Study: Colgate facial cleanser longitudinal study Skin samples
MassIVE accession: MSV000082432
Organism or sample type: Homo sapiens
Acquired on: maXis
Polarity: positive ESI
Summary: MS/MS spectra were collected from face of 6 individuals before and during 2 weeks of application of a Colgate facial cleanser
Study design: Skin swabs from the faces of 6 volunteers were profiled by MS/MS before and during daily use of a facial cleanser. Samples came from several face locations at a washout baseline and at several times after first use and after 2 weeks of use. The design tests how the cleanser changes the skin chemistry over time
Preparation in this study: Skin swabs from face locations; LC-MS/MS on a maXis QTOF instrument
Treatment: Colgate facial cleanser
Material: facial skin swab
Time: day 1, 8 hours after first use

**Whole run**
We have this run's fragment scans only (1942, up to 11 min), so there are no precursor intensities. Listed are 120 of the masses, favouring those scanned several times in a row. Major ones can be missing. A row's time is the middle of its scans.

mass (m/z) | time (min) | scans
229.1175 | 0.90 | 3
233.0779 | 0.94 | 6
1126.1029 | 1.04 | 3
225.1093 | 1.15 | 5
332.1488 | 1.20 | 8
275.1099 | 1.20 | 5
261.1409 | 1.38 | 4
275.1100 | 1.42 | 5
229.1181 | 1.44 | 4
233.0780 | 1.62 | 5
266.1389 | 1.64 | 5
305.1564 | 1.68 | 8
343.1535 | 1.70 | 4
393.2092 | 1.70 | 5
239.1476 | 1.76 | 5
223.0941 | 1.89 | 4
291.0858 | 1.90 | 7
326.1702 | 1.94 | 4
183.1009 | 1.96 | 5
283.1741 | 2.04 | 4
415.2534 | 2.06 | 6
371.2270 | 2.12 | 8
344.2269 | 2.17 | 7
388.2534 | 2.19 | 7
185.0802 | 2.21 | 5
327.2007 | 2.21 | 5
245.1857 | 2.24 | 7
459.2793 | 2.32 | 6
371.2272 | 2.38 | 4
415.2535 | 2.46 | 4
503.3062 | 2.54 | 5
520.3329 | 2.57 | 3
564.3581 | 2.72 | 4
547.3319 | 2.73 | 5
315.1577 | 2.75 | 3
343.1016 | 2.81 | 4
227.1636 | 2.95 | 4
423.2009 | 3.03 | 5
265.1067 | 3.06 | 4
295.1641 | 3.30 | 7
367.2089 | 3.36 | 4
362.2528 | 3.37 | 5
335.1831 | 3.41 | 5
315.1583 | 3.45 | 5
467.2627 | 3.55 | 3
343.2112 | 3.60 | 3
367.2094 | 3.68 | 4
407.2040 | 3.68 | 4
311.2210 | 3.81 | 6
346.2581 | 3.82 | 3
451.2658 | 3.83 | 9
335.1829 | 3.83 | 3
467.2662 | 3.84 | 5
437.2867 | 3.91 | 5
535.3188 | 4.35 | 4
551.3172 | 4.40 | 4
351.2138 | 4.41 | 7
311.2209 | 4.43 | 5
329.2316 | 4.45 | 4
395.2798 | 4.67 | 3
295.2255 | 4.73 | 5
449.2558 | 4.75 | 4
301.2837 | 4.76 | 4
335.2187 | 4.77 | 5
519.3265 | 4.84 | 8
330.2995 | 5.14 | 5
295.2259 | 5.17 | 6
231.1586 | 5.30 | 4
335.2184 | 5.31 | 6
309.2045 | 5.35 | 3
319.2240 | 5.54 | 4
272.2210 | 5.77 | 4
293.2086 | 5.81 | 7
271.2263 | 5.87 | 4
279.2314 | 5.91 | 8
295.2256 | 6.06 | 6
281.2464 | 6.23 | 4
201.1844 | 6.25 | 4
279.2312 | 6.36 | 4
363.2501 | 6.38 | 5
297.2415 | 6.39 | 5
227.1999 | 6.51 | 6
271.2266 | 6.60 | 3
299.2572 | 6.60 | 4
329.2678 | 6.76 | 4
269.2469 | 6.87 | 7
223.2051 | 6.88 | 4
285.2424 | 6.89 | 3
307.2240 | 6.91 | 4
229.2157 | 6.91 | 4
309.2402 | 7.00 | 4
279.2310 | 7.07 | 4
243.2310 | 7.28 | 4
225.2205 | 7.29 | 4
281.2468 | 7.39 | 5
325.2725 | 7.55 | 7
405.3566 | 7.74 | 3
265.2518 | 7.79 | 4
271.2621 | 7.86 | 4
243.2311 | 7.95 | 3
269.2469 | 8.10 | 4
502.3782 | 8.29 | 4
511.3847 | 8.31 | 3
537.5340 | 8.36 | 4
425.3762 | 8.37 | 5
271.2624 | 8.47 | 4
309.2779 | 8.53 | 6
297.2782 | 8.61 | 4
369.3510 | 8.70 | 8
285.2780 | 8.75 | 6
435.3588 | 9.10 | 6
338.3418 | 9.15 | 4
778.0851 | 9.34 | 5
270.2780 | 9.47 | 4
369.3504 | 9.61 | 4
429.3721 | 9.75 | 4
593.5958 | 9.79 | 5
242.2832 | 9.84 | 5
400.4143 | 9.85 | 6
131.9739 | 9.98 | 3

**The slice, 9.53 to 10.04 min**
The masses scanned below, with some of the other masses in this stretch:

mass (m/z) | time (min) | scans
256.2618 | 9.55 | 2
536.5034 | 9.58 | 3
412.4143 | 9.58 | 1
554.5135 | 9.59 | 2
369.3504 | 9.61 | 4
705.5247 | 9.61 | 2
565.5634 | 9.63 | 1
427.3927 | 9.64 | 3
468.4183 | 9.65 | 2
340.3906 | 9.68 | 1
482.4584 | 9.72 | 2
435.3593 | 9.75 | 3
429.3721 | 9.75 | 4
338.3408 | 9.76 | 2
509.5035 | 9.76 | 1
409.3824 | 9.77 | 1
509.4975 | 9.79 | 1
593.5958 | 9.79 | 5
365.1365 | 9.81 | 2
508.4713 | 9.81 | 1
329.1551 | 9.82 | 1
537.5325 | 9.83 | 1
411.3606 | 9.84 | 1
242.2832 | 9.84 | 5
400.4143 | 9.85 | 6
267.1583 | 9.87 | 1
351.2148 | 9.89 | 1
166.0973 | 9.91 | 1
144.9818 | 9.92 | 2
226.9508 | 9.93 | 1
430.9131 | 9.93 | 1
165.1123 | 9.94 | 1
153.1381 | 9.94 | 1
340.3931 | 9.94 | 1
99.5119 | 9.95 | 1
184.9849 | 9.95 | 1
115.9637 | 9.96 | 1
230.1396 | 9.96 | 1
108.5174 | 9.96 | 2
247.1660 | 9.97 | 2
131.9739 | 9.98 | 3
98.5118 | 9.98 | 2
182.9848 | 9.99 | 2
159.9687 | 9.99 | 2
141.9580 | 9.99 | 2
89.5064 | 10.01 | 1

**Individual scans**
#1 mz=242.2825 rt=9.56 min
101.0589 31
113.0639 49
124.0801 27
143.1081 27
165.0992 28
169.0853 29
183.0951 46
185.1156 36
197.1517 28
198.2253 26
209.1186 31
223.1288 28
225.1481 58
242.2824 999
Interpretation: Ion formula probably C16H36N+. A better scan would help confirm this.

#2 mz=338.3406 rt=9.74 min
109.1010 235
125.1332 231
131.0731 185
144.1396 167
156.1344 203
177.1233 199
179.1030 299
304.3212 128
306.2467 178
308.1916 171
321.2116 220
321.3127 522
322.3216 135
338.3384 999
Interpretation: The ion is C22H44NO+.

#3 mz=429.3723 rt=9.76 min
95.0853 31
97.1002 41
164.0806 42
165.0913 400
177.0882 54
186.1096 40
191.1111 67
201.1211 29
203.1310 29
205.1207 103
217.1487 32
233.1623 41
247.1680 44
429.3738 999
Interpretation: The ion is C29H49O2+.
Peak formulas, by exact mass:
- 95.0853 C7H11+
- 97.1002 C7H13+
- 165.0913 C10H13O2+
- 205.1207 C13H17O2+
- 247.1680 C16H23O2+
- 429.3738 C29H49O2+ precursor

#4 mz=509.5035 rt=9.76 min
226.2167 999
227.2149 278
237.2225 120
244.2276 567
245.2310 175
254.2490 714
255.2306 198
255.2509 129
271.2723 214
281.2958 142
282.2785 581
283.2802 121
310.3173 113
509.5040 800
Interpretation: Ion formula probably C32H65N2O2+. A better scan would help confirm this.
Candidates for C32H64N2O2 [M+H]+, with the chance of each:
- N-[2-(tetradecanoylamino)ethyl]hexadecanamide, CCCCCCCCCCCCCCCC(=O)NCCNC(=O)CCCCCCCCCCCCC: 0.10
- something else: 0.90
Peak formulas, by exact mass:
- 226.2167 C14H28NO+
- 237.2225 C16H29O+
- 244.2276 C14H30NO2+
- 254.2490 C16H32NO+
- 255.2306 C16H31O2+
- 271.2723 C16H35N2O+
- 281.2958 C18H37N2+
- 282.2785 C18H36NO+
- 509.5040 C32H65N2O2+ precursor

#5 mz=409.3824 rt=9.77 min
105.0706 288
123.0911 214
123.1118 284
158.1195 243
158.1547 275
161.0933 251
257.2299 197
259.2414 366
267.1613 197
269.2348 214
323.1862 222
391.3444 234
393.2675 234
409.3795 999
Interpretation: The ion is C30H49+. A better scan would help confirm this. Some main peaks are unassigned, so the spectrum may be mixed.

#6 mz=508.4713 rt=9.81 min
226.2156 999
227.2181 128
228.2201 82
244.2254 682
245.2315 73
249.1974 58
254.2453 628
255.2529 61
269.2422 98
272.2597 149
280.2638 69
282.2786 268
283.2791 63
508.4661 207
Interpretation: Likely the lipid Cer 32:2;O2 (C32H61NO3, [M+H]+).
Peak formulas, by exact mass:
- 226.2156 C14H28NO+
- 244.2254 C14H30NO2+
- 254.2453 C16H32NO+
- 272.2597 C16H34NO2+
- 280.2638 C18H34NO+
- 282.2786 C18H36NO+
- 508.4661 C32H62NO3+ precursor

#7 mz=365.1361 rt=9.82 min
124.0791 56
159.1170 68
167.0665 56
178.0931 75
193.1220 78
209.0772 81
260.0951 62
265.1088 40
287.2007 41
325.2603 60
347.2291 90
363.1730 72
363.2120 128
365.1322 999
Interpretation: The ion is C20H22NaO5+. This ion alone may not settle the call.

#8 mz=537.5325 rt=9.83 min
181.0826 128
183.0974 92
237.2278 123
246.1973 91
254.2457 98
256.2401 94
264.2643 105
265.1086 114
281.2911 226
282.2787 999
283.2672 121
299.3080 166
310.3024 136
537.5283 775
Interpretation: Tentative formulas, best first: C34H69N2O2+, score 0.42. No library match.

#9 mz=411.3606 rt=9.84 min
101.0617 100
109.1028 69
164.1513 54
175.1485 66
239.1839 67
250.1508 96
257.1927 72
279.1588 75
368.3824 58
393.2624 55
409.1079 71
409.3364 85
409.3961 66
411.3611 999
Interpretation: Ion formula probably C29H47O+. A better scan would help confirm this.

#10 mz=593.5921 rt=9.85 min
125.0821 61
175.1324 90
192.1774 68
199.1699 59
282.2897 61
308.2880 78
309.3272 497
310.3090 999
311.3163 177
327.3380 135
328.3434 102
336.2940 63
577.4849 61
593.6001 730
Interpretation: Ion formula probably C38H77N2O2+. A better scan would help confirm this.
Candidates for C38H76N2O2 [M+H]+, with the chance of each:
- CCCCCCCCCCCCCCCCCC(=O)NCCNC(=O)CCCCCCCCCCCCCCCCC: 0.24
- CC(C)CCCCCCCCCCCCCCC(=O)NCCNC(=O)CCCCCCCCCCCCCCC(C)C: 0.05
- something else: 0.71
Peak formulas, by exact mass:
- 199.1699 C12H23O2+
- 309.3272 C20H41N2+
- 310.3090 C20H40NO+
- 327.3380 C20H43N2O+
- 593.6001 C38H77N2O2+ precursor

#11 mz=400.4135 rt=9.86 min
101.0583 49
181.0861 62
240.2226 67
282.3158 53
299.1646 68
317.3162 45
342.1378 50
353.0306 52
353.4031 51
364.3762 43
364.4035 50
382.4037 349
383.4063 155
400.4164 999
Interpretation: Ion formula probably C25H54NO2+.

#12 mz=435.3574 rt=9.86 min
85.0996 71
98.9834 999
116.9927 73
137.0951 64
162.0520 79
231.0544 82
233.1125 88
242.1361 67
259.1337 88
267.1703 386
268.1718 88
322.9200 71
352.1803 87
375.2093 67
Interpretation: [M+H]+ of C24H51O4P; probably Tris(2-ethylhexyl)phosphate, CCCCC(CC)COP(=O)(OCC(CC)CCCC)OCC(CC)CCCC or a near isomer. Class: Organic phosphoric acids and derivatives. A better scan would help confirm this.
Candidates for C24H51O4P [M+H]+, with the chance of each:
- Tris(2-ethylhexyl)phosphate, CCCCC(CC)COP(=O)(OCC(CC)CCCC)OCC(CC)CCCC: 0.17
- something else: 0.83
Peak formulas, by exact mass:
- 98.9834 H4O4P+
- 137.0951 C9H13O+
- 267.1703 C12H28O4P+

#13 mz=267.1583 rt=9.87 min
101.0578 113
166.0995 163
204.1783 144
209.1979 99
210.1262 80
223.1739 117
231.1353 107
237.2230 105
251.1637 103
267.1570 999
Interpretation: Ion formula probably C15H23O4+.

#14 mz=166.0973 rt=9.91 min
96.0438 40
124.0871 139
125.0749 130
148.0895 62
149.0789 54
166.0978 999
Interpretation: C8H12N3O+; most likely C8H11N3O as [M+H]+. No structure assigned.

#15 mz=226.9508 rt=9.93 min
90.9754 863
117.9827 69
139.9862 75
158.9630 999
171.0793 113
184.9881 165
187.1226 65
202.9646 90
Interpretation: Reads as salt cluster ion. A better scan would help confirm this.

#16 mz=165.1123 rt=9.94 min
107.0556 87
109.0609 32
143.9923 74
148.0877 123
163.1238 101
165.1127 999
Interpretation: The ion is C8H13N4+. A better scan would help confirm this.

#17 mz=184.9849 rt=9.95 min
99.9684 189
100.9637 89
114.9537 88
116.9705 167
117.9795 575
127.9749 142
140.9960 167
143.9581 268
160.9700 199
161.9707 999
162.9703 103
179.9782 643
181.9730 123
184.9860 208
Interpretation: Reads as inorganic or metal-containing ion.

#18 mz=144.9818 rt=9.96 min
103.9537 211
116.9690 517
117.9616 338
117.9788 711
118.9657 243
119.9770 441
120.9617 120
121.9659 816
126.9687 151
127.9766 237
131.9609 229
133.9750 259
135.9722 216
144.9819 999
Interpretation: Reads as inorganic or metal-containing ion.

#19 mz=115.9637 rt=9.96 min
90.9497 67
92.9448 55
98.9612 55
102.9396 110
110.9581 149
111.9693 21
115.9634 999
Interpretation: Reads as inorganic or metal-containing ion. A better scan would help confirm this.

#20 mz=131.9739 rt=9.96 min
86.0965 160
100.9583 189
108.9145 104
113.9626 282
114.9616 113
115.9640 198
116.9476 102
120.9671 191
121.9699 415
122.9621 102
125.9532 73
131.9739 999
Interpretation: Reads as inorganic or metal-containing ion. A better scan would help confirm this.

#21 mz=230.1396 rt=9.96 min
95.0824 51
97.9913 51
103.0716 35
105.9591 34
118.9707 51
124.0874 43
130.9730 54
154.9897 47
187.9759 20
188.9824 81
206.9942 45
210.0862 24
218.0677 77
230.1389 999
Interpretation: Ion formula probably C12H16N5+. This ion alone may not settle the call.

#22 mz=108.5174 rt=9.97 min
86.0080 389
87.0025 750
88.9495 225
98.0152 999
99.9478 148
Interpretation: Reads as inorganic or metal-containing ion. A better scan would help confirm this.

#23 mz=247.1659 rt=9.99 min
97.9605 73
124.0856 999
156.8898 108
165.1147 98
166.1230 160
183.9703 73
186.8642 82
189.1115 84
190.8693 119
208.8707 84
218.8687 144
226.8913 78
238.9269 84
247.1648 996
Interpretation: Ion formula probably C12H19N6+. A better scan would help confirm this.
Peak formulas, by exact mass:
- 124.0856 C6H10N3+
- 189.1115 C10H13N4+ (C2H6N2 lost)
- 247.1648 C12H19N6+ precursor

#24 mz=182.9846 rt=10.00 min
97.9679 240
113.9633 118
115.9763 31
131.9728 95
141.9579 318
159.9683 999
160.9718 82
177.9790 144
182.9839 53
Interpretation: Reads as inorganic or metal-containing ion.

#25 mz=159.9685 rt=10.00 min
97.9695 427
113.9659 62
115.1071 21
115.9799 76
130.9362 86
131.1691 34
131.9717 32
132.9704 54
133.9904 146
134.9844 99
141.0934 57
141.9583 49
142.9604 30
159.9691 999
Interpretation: Ion formula probably C4H2NO4S+. A better scan would help confirm this.
Peak formulas, by exact mass:
- 97.9695 C3NOS+ (CH2O3 lost)
- 115.9799 C3H2NO2S+ (CO2 lost)
- 141.9583 C4NO3S+ (H2O lost)
- 159.9691 C4H2NO4S+ precursor

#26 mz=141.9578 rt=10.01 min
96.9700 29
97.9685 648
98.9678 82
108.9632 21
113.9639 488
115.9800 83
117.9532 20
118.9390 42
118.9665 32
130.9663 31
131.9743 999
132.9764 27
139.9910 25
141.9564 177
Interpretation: Reads as inorganic or metal-containing ion.

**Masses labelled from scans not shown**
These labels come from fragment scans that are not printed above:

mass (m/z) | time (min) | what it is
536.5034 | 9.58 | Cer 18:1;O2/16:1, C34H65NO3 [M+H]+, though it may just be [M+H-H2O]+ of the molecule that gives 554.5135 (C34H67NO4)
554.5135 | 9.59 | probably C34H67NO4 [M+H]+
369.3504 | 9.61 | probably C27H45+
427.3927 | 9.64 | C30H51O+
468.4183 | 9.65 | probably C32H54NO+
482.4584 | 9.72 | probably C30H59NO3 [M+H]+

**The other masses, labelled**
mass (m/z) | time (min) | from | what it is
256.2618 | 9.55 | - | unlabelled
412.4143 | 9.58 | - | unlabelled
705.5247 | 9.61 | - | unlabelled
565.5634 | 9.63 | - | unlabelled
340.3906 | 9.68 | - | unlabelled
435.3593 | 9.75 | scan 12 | likely Tris(2-ethylhexyl)phosphate or an isomer, C24H51O4P [M+H]+, usually a lab contaminant
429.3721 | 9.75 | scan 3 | C29H49O2+
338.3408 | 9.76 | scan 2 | probably C22H44NO+
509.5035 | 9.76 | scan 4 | tentatively C32H65N2O2+
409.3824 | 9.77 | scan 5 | probably C30H49+ (the spectrum may be mixed)
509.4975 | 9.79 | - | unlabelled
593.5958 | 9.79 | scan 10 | tentatively C38H77N2O2+
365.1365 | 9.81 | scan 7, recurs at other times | probably C20H22NaO5+ (perhaps background, or a peak's tail)
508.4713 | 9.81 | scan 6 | likely Cer 32:2;O2, C32H61NO3 [M+H]+
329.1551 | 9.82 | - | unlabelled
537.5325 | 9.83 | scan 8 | unlabelled
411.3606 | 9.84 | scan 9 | tentatively C29H47O+
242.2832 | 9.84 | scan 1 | tentatively C16H36N+
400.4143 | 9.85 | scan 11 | tentatively C25H54NO2+
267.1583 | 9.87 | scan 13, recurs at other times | tentatively C15H23O4+ (perhaps background, or a peak's tail)
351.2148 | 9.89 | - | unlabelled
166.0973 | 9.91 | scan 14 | probably C8H11N3O [M+H]+
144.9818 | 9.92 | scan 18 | probably an inorganic or metal-containing ion
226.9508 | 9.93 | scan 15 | probably a salt cluster ion
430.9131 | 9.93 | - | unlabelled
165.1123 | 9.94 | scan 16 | probably C8H13N4+
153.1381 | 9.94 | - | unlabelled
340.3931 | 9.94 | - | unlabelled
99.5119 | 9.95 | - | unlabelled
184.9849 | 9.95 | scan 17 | probably an inorganic or metal-containing ion
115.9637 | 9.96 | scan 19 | probably an inorganic or metal-containing ion
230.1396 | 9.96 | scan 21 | tentatively C12H16N5+
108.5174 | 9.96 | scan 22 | probably an inorganic or metal-containing ion
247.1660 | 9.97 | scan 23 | tentatively C12H19N6+
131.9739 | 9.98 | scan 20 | probably an inorganic or metal-containing ion
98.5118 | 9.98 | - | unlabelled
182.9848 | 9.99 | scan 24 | probably an inorganic or metal-containing ion
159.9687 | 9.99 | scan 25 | tentatively C4H2NO4S+
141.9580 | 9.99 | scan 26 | probably an inorganic or metal-containing ion
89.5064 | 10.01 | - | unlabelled